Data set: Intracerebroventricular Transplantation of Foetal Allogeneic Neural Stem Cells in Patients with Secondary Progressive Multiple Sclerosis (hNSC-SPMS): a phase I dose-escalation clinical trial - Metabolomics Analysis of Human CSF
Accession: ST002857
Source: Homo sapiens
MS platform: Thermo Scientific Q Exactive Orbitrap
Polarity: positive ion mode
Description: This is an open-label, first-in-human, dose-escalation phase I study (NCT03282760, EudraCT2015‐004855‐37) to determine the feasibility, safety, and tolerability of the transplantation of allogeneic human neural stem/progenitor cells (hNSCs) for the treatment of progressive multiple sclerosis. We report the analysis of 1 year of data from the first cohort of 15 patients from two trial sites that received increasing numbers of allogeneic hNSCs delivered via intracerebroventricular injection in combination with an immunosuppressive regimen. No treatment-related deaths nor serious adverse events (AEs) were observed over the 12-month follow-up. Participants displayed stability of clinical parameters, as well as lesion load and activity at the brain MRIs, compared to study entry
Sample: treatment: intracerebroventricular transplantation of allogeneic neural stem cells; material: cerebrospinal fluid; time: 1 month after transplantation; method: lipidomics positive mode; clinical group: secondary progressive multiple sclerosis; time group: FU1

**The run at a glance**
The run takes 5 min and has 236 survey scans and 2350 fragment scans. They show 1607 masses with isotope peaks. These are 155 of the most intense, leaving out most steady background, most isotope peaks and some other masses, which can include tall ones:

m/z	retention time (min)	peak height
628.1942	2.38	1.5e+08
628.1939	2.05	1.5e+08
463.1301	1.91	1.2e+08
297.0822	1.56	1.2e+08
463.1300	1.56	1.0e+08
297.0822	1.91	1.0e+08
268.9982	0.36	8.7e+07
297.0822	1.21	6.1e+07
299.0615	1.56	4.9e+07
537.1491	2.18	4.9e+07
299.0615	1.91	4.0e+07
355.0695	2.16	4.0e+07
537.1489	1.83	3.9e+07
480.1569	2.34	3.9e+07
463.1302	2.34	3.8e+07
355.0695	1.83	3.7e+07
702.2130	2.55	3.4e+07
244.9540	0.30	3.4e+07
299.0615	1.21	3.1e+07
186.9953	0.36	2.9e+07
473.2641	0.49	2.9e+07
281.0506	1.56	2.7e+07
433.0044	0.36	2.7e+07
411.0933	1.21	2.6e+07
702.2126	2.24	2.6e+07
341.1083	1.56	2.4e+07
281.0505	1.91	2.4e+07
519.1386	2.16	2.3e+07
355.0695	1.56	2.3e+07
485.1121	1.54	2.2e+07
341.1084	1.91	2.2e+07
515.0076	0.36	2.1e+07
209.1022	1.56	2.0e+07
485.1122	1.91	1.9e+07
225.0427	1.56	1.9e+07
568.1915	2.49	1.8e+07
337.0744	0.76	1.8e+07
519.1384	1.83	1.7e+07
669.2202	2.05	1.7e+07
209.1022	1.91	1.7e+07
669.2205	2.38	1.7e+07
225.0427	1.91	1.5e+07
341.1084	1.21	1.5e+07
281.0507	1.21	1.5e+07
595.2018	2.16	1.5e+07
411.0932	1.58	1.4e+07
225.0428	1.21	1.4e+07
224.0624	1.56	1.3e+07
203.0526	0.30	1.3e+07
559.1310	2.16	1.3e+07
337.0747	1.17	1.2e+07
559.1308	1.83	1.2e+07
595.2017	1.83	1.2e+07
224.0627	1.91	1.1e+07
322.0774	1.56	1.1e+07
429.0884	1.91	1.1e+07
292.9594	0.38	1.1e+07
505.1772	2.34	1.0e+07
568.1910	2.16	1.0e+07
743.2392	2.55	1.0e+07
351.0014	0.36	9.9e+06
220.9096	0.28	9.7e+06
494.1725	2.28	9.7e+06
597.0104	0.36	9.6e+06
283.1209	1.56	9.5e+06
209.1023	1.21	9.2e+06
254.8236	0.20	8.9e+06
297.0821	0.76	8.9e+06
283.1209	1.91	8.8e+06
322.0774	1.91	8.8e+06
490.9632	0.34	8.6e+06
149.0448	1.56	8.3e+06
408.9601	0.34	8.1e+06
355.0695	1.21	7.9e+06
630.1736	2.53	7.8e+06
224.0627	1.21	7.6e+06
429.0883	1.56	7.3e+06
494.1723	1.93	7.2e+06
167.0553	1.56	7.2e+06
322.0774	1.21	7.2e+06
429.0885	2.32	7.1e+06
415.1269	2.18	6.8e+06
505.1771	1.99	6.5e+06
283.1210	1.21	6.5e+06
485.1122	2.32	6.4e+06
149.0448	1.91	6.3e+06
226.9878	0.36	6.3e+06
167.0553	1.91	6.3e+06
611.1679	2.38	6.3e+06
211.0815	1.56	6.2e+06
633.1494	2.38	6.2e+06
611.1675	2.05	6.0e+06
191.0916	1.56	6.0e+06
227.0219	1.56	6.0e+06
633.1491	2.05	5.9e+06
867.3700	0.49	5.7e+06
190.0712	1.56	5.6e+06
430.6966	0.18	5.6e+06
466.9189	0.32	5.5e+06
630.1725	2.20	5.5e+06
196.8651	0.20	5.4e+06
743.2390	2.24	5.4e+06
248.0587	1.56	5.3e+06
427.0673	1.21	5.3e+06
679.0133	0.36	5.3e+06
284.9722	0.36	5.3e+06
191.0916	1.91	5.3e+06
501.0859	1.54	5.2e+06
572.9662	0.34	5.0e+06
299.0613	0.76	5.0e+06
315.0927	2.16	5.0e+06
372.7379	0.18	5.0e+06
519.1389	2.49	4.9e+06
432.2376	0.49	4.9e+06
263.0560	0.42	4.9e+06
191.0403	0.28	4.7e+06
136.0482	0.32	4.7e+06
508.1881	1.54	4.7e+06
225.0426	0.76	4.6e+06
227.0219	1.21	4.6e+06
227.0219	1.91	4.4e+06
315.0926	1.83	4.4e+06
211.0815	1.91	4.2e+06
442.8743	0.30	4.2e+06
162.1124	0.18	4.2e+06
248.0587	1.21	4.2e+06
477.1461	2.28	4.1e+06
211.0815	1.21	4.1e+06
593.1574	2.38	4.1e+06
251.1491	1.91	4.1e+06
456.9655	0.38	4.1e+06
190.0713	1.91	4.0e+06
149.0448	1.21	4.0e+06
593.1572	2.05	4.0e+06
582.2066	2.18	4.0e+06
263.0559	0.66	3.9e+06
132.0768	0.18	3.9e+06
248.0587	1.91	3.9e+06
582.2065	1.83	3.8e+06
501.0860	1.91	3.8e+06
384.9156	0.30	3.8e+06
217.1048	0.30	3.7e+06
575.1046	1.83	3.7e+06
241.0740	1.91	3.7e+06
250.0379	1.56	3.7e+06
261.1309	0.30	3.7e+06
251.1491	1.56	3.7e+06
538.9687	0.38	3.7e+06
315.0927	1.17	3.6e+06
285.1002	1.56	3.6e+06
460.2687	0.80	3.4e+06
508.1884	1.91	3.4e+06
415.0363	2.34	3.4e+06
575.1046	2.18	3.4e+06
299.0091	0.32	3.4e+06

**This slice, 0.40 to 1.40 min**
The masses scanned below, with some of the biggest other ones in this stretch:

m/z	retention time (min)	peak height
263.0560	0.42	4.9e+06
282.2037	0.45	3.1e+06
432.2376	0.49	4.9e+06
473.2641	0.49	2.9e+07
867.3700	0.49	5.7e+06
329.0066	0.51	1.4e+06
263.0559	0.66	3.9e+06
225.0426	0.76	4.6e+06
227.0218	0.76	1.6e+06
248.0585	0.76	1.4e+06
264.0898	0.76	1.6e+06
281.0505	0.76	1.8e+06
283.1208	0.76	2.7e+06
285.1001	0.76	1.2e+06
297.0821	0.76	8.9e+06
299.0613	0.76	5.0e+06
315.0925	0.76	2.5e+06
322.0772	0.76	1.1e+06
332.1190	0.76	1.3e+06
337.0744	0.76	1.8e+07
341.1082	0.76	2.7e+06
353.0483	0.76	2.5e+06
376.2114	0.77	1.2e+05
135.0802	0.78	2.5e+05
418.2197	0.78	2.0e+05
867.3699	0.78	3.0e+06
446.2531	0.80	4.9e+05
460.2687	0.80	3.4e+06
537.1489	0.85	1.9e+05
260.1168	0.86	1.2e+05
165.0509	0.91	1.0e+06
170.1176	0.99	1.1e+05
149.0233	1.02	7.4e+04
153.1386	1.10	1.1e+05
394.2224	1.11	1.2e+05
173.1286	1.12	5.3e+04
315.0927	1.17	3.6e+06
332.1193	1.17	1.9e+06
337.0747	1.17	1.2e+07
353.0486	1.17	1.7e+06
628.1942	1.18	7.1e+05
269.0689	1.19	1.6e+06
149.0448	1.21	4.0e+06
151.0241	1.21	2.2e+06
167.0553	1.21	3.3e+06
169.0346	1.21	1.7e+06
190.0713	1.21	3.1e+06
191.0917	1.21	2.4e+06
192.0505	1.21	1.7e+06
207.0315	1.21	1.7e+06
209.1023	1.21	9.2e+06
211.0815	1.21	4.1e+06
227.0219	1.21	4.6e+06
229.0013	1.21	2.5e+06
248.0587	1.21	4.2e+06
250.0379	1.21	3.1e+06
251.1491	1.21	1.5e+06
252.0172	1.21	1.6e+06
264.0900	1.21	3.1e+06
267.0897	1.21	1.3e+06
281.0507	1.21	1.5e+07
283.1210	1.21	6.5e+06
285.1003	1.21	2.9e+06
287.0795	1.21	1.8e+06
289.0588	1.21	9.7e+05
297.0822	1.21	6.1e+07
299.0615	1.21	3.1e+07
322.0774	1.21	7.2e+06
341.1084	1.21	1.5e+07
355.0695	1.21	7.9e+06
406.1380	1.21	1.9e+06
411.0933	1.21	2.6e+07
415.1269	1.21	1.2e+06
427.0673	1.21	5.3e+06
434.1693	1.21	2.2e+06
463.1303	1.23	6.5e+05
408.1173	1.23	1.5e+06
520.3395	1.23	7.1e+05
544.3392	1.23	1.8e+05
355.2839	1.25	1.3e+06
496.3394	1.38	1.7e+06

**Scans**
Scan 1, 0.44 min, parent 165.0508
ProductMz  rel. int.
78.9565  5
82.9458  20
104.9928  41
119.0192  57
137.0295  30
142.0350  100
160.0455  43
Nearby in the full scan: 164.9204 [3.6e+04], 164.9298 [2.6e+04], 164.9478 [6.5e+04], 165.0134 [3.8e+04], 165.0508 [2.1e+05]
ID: Likely magnesium adduct ion: MgC6H9N2O2+. Estimated probability 0.51. The spectrum may be mixed.

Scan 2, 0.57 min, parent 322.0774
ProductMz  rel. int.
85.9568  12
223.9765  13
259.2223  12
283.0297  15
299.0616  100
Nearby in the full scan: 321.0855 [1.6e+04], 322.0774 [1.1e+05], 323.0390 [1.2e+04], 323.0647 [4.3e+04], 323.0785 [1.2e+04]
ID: Reads as siloxane background ion. A better scan would help confirm this. Estimated probability 0.93.

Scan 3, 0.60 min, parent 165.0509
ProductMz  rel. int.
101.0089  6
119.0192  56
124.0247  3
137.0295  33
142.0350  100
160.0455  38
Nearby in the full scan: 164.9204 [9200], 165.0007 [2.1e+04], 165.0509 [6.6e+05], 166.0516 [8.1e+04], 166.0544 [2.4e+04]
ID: Likely magnesium adduct ion: MgC6H9N2O2+. Estimated probability 0.76.

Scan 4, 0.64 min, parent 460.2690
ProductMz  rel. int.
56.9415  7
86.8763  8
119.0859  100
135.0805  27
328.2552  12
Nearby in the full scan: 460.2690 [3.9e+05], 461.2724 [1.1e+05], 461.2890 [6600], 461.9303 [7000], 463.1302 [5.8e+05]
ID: Tentative composition C26H38NO6+. A better scan would help confirm this. Estimated probability 0.80.
Peak assignments:
- 119.0859 C9H11+
- 135.0805 C9H11O+

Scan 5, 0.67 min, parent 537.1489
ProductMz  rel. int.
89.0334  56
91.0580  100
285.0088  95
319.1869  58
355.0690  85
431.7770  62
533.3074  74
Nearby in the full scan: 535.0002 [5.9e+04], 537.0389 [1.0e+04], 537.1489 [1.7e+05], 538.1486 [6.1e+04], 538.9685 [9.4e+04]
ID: Reads as siloxane background ion. A better scan would help confirm this. Estimated probability 0.93.

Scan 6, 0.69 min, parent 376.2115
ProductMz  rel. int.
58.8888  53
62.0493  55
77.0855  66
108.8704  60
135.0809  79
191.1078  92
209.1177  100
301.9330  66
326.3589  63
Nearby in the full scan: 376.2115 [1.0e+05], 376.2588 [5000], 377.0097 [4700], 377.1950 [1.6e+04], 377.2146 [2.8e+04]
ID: [M+NH4]+ of C21H26O5, probably Bisphenol A (2,3-dihydroxypropyl) glycidyl ether, CC(C)(c1ccc(OCC(O)CO)cc1)c1ccc(OCC2CO2)cc1. Much of the strong signal is not assigned to this ion.

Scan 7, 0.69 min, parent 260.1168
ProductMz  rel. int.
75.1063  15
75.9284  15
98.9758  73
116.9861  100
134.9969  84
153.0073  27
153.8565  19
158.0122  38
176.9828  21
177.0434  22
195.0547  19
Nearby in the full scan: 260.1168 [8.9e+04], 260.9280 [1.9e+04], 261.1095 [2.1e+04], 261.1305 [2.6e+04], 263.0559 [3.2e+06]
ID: Likely calcium adduct ion: CaC10H22NO4+. Estimated probability 0.93.

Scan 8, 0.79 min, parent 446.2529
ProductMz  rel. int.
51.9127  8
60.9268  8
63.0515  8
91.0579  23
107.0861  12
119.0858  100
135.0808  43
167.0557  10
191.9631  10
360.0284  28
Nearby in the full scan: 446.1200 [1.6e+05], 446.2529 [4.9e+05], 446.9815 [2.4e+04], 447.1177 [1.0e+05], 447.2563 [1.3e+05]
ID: Tentative composition C24H33N5NaO2+. Estimated probability 0.53.
Peak assignments:
- 107.0861 C8H11+
- 119.0858 C9H11+
- 135.0808 C9H11O+

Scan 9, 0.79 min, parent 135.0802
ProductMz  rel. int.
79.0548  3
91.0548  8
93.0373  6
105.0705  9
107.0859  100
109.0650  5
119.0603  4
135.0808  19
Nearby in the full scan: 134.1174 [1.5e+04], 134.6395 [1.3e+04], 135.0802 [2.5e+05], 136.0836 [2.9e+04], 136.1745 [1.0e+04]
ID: Appears at about the same time as scan 4, which has this ion among its fragments, so it may be a piece broken off in the ion source. Going by this scan only: Ion formula C9H11O+; adduct and structure open. Estimated probability 1.00. Likely class: Benzene and substituted derivatives. Possibly formed in the source.
Peak assignments:
- 91.0548 C7H7+ (loss of C2H4O)
- 105.0705 C8H9+ (loss of CH2O)
- 107.0859 C8H11+ (loss of CO)
- 109.0650 C7H9O+ (loss of C2H2)
- 135.0808 C9H11O+ precursor

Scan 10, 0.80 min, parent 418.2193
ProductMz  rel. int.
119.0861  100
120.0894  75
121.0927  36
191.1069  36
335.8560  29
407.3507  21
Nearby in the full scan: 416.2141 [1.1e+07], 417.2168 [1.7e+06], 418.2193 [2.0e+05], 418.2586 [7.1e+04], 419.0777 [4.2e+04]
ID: Ranked ion formulas (unconfirmed): C18H32N3O8+ 0.20.

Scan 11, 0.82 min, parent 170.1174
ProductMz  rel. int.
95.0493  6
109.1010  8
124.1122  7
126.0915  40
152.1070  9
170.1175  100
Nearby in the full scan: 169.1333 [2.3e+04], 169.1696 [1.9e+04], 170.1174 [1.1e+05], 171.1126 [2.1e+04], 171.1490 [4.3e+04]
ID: Ion formula C9H16NO2+; adduct and structure open. Estimated probability 0.99.
Peak assignments:
- 95.0493 C6H7O+ (loss of C3H9NO)
- 109.1010 C8H13+ (loss of CH3NO2)
- 124.1122 C8H14N+ (loss of CH2O2)
- 126.0915 C7H12NO+ (loss of C2H4O)
- 152.1070 C9H14NO+ (loss of H2O)
- 170.1175 C9H16NO2+ precursor

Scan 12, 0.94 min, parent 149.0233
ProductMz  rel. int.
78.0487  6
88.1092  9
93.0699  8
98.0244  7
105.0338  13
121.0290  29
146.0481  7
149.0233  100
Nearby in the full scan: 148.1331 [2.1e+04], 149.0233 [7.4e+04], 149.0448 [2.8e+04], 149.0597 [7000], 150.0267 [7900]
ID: Ion formula C8H5O3+; adduct and structure open. Estimated probability 0.92.
Peak assignments:
- 105.0338 C7H5O+ (loss of CO2)
- 121.0290 C7H5O2+ (loss of CO)
- 149.0233 C8H5O3+ precursor

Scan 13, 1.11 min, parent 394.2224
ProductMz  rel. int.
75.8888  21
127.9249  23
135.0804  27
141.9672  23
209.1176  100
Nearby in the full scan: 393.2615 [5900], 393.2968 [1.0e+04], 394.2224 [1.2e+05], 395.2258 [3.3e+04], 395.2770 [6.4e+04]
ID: [M+NH4]+ of C21H28O6: Bisphenol A bis(2,3-dihydroxypropyl) ether, CC(C)(c1ccc(OCC(O)CO)cc1)c1ccc(OCC(O)CO)cc1. Estimated probability 0.90. Likely class: Benzene and substituted derivatives.
Peak assignments:
- 135.0804 C9H11O+
- 209.1176 C12H17O3+
Structure candidates for C21H28O6 [M+NH4]+, most likely first:
- Bisphenol A bis(2,3-dihydroxypropyl) ether, CC(C)(c1ccc(OCC(O)CO)cc1)c1ccc(OCC(O)CO)cc1 0.90
- something else 0.10

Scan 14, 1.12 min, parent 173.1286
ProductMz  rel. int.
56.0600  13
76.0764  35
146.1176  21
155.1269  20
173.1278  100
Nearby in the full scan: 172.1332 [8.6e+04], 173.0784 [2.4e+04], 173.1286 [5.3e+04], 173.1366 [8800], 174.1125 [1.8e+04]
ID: Tentative composition C8H17N2O2+. Estimated probability 0.75. The spectrum may be mixed.
Peak assignments:
- 76.0764 C3H10NO+ (loss of C5H7NO)
- 146.1176 C7H16NO2+ (loss of HCN)
- 173.1278 C8H17N2O2+ precursor

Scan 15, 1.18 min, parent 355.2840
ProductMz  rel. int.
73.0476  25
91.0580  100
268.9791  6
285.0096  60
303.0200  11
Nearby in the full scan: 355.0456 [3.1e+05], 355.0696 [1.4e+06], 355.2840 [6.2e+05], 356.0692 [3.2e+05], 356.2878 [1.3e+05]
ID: Reads as siloxane background ion. Estimated probability 0.95. The spectrum may be mixed.

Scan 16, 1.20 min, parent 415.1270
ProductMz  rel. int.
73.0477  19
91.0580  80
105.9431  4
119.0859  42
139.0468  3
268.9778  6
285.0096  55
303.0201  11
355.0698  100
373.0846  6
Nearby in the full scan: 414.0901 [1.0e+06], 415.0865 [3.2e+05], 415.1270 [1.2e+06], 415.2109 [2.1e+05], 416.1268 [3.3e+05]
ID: Reads as siloxane background ion. Estimated probability 0.95.

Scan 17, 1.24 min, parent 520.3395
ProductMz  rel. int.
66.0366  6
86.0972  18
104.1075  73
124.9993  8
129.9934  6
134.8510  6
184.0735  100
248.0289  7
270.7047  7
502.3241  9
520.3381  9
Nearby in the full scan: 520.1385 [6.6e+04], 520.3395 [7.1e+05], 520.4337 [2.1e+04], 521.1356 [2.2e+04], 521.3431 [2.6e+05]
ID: LPC 18:2, C26H50NO7P, [M+H]+; lysophosphatidylcholine by its class-specific fragments. The chain is known only by its carbons and double bonds.
Peak assignments:
- 86.0972 C5H12N+
- 104.1075 C5H14NO+
- 184.0735 C5H15NO4P+
- 520.3381 C26H51NO7P+ precursor

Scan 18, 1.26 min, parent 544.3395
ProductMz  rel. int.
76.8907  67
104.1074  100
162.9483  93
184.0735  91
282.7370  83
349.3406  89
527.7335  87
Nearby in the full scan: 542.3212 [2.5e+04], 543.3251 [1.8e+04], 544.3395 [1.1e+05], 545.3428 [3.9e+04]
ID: Lipid: LPC 20:4 (C28H50NO7P, [M+H]+). Double-bond position and branching are not determined.
Peak assignments:
- 104.1074 C5H14NO+
- 184.0735 C5H15NO4P+

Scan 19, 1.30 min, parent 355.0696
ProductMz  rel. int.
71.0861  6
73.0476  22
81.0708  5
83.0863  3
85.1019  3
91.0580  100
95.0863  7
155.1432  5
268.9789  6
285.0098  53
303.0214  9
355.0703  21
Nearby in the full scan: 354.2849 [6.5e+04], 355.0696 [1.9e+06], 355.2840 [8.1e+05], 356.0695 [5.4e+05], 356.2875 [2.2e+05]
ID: Reads as siloxane background ion. Estimated probability 0.95.

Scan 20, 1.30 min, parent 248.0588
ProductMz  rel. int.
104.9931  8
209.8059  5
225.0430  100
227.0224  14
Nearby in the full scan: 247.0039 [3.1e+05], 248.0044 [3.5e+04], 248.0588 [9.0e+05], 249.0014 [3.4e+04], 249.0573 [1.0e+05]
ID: Reads as siloxane background ion. Estimated probability 0.95.

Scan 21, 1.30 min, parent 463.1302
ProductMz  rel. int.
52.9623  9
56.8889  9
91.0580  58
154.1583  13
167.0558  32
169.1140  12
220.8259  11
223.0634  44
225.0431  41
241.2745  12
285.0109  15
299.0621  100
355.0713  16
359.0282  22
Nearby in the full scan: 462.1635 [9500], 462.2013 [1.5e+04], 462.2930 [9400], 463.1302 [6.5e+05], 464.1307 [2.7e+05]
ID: Reads as siloxane background ion. Estimated probability 0.90.

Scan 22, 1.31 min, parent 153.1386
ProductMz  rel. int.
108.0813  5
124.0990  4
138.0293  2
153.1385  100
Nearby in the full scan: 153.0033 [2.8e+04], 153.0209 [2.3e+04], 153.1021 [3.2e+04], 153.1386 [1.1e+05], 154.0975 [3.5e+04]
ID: Ion formula C9H17N2+; adduct and structure open.

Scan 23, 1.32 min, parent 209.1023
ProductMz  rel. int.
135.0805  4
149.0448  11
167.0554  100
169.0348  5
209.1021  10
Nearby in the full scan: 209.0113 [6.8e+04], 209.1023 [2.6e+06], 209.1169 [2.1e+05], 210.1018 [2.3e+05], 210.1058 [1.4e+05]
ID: Tentative composition C8H17O6+. Estimated probability 0.56.
Peak assignments:
- 149.0448 C5H9O5+ (loss of C3H8O)
- 167.0554 C5H11O6+ (loss of C3H6)
- 209.1021 C8H17O6+ precursor
Structure candidates for C8H16O6 [M+H]+, most likely first:
- propan-2-yl (2S,3R,4R)-2,3,4,5-tetrahydroxypentanoate, CC(C)OC(=O)C(O)C(O)C(O)CO 0.19
- something else 0.81

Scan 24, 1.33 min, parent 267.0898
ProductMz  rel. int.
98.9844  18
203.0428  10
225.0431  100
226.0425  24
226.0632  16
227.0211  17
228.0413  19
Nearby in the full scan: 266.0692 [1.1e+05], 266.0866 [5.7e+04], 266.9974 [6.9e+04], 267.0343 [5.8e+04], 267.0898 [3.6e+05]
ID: Reads as siloxane background ion. Estimated probability 0.95.

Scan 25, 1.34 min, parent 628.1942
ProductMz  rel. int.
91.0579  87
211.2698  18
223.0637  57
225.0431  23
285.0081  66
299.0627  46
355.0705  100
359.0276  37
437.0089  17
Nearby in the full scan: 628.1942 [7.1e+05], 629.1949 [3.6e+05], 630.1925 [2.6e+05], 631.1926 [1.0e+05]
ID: Reads as siloxane background ion. Estimated probability 0.95.

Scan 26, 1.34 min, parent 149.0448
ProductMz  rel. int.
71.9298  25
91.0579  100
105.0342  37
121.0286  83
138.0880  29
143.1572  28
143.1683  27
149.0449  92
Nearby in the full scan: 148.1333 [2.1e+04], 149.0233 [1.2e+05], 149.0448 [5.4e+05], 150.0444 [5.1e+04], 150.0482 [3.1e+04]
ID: Appears at about the same time as scan 23, whose fragments include this mass, so it may be a piece formed before the scan. From this scan alone: Ion formula C5H9O5+; adduct and structure open. This ion alone may not settle the call.

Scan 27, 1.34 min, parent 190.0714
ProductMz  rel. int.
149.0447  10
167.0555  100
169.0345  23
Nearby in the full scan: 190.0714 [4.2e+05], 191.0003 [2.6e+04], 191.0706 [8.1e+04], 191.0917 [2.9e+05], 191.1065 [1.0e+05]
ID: Reads as siloxane background ion. Estimated probability 0.95.

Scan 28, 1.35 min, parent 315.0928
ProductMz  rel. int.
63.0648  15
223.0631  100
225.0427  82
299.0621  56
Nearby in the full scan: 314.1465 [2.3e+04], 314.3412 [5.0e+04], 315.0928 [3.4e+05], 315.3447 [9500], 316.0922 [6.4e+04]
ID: Reads as siloxane background ion. Estimated probability 0.95.

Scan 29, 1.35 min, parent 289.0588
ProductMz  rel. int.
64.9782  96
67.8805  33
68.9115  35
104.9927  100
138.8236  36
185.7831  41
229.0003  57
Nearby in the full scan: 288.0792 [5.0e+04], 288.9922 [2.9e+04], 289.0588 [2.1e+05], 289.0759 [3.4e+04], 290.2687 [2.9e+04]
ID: Tentative composition C11H14ClN2O5+. A better scan would help confirm this.

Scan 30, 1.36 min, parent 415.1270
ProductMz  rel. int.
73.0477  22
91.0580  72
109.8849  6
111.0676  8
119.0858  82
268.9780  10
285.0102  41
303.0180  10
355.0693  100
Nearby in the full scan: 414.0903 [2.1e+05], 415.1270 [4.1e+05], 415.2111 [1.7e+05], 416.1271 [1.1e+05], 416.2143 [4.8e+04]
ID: Reads as siloxane background ion. Estimated probability 0.95.

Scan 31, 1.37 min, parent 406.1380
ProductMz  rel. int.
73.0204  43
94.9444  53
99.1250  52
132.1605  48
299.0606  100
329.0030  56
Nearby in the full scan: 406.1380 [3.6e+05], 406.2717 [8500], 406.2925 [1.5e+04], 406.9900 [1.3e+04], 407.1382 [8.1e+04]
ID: Reads as siloxane background ion. A better scan would help confirm this. Estimated probability 0.93.

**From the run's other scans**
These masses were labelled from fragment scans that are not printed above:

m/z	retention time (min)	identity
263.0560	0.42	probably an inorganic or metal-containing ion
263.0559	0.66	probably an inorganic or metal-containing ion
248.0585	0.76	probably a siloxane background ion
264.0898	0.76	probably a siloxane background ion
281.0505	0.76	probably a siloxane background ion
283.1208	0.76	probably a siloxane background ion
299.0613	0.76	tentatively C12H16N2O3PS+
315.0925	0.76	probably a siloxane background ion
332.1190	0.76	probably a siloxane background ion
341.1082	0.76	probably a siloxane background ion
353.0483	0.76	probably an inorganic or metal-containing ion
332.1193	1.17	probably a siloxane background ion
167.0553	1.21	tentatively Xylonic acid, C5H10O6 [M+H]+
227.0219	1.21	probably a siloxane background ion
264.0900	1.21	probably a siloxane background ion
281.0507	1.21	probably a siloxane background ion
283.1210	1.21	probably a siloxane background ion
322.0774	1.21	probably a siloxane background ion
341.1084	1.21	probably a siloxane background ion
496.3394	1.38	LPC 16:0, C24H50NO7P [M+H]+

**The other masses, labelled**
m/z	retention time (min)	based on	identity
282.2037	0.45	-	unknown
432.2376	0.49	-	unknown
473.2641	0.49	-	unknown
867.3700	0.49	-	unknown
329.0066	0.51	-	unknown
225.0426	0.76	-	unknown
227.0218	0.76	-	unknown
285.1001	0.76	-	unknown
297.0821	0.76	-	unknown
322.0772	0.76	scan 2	probably a siloxane background ion
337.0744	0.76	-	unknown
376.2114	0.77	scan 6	likely Bisphenol A (2,3-dihydroxypropyl) glycidyl ether, C21H26O5 [M+NH4]+ (the spectrum may be mixed), usually a lab contaminant
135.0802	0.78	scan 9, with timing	C9H11O+, probably an in-source fragment of the molecule that gives 460.2687 (tentatively C26H38NO6+)
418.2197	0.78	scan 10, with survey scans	probably an isotope peak of 415.2108
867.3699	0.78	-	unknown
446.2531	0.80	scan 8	tentatively C24H33N5NaO2+
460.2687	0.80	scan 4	tentatively C26H38NO6+
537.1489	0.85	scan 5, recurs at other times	probably a siloxane background ion (perhaps background, or a peak's tail)
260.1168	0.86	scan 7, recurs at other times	probably a calcium adduct ion (perhaps background, or a peak's tail)
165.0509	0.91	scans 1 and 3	probably a magnesium adduct ion
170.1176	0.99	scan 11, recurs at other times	C9H16NO2+ (perhaps background, or a peak's tail)
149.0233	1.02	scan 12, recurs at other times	C8H5O3+ (perhaps background, or a peak's tail)
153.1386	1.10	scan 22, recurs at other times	probably C9H17N2+ (perhaps background, or a peak's tail)
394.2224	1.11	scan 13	Bisphenol A bis(2,3-dihydroxypropyl) ether, C21H28O6 [M+NH4]+, usually a lab contaminant
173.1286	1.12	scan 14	tentatively C8H17N2O2+ (the spectrum may be mixed)
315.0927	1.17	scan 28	probably a siloxane background ion
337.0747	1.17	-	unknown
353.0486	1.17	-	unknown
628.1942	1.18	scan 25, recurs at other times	probably a siloxane background ion (perhaps background, or a peak's tail)
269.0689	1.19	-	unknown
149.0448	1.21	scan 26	probably C5H9O5+
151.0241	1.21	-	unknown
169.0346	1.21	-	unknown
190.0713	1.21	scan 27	probably a siloxane background ion
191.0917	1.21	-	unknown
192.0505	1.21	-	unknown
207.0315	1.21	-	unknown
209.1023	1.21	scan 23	tentatively C8H17O6+
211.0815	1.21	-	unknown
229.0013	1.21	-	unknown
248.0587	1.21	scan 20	probably a siloxane background ion
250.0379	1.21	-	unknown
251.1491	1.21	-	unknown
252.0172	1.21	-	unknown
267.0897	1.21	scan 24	probably a siloxane background ion
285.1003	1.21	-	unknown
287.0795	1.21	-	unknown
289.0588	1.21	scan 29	tentatively C11H14ClN2O5+
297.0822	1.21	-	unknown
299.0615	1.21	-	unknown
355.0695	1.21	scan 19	probably a siloxane background ion
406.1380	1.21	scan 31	probably a siloxane background ion
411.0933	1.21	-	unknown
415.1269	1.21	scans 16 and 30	probably a siloxane background ion
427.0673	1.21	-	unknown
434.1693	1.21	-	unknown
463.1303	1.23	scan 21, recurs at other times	probably a siloxane background ion (perhaps background, or a peak's tail)
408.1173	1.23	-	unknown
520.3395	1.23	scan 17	LPC 18:2, C26H50NO7P [M+H]+
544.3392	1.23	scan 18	LPC 20:4, C28H50NO7P [M+H]+
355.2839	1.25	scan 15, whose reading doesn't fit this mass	unknown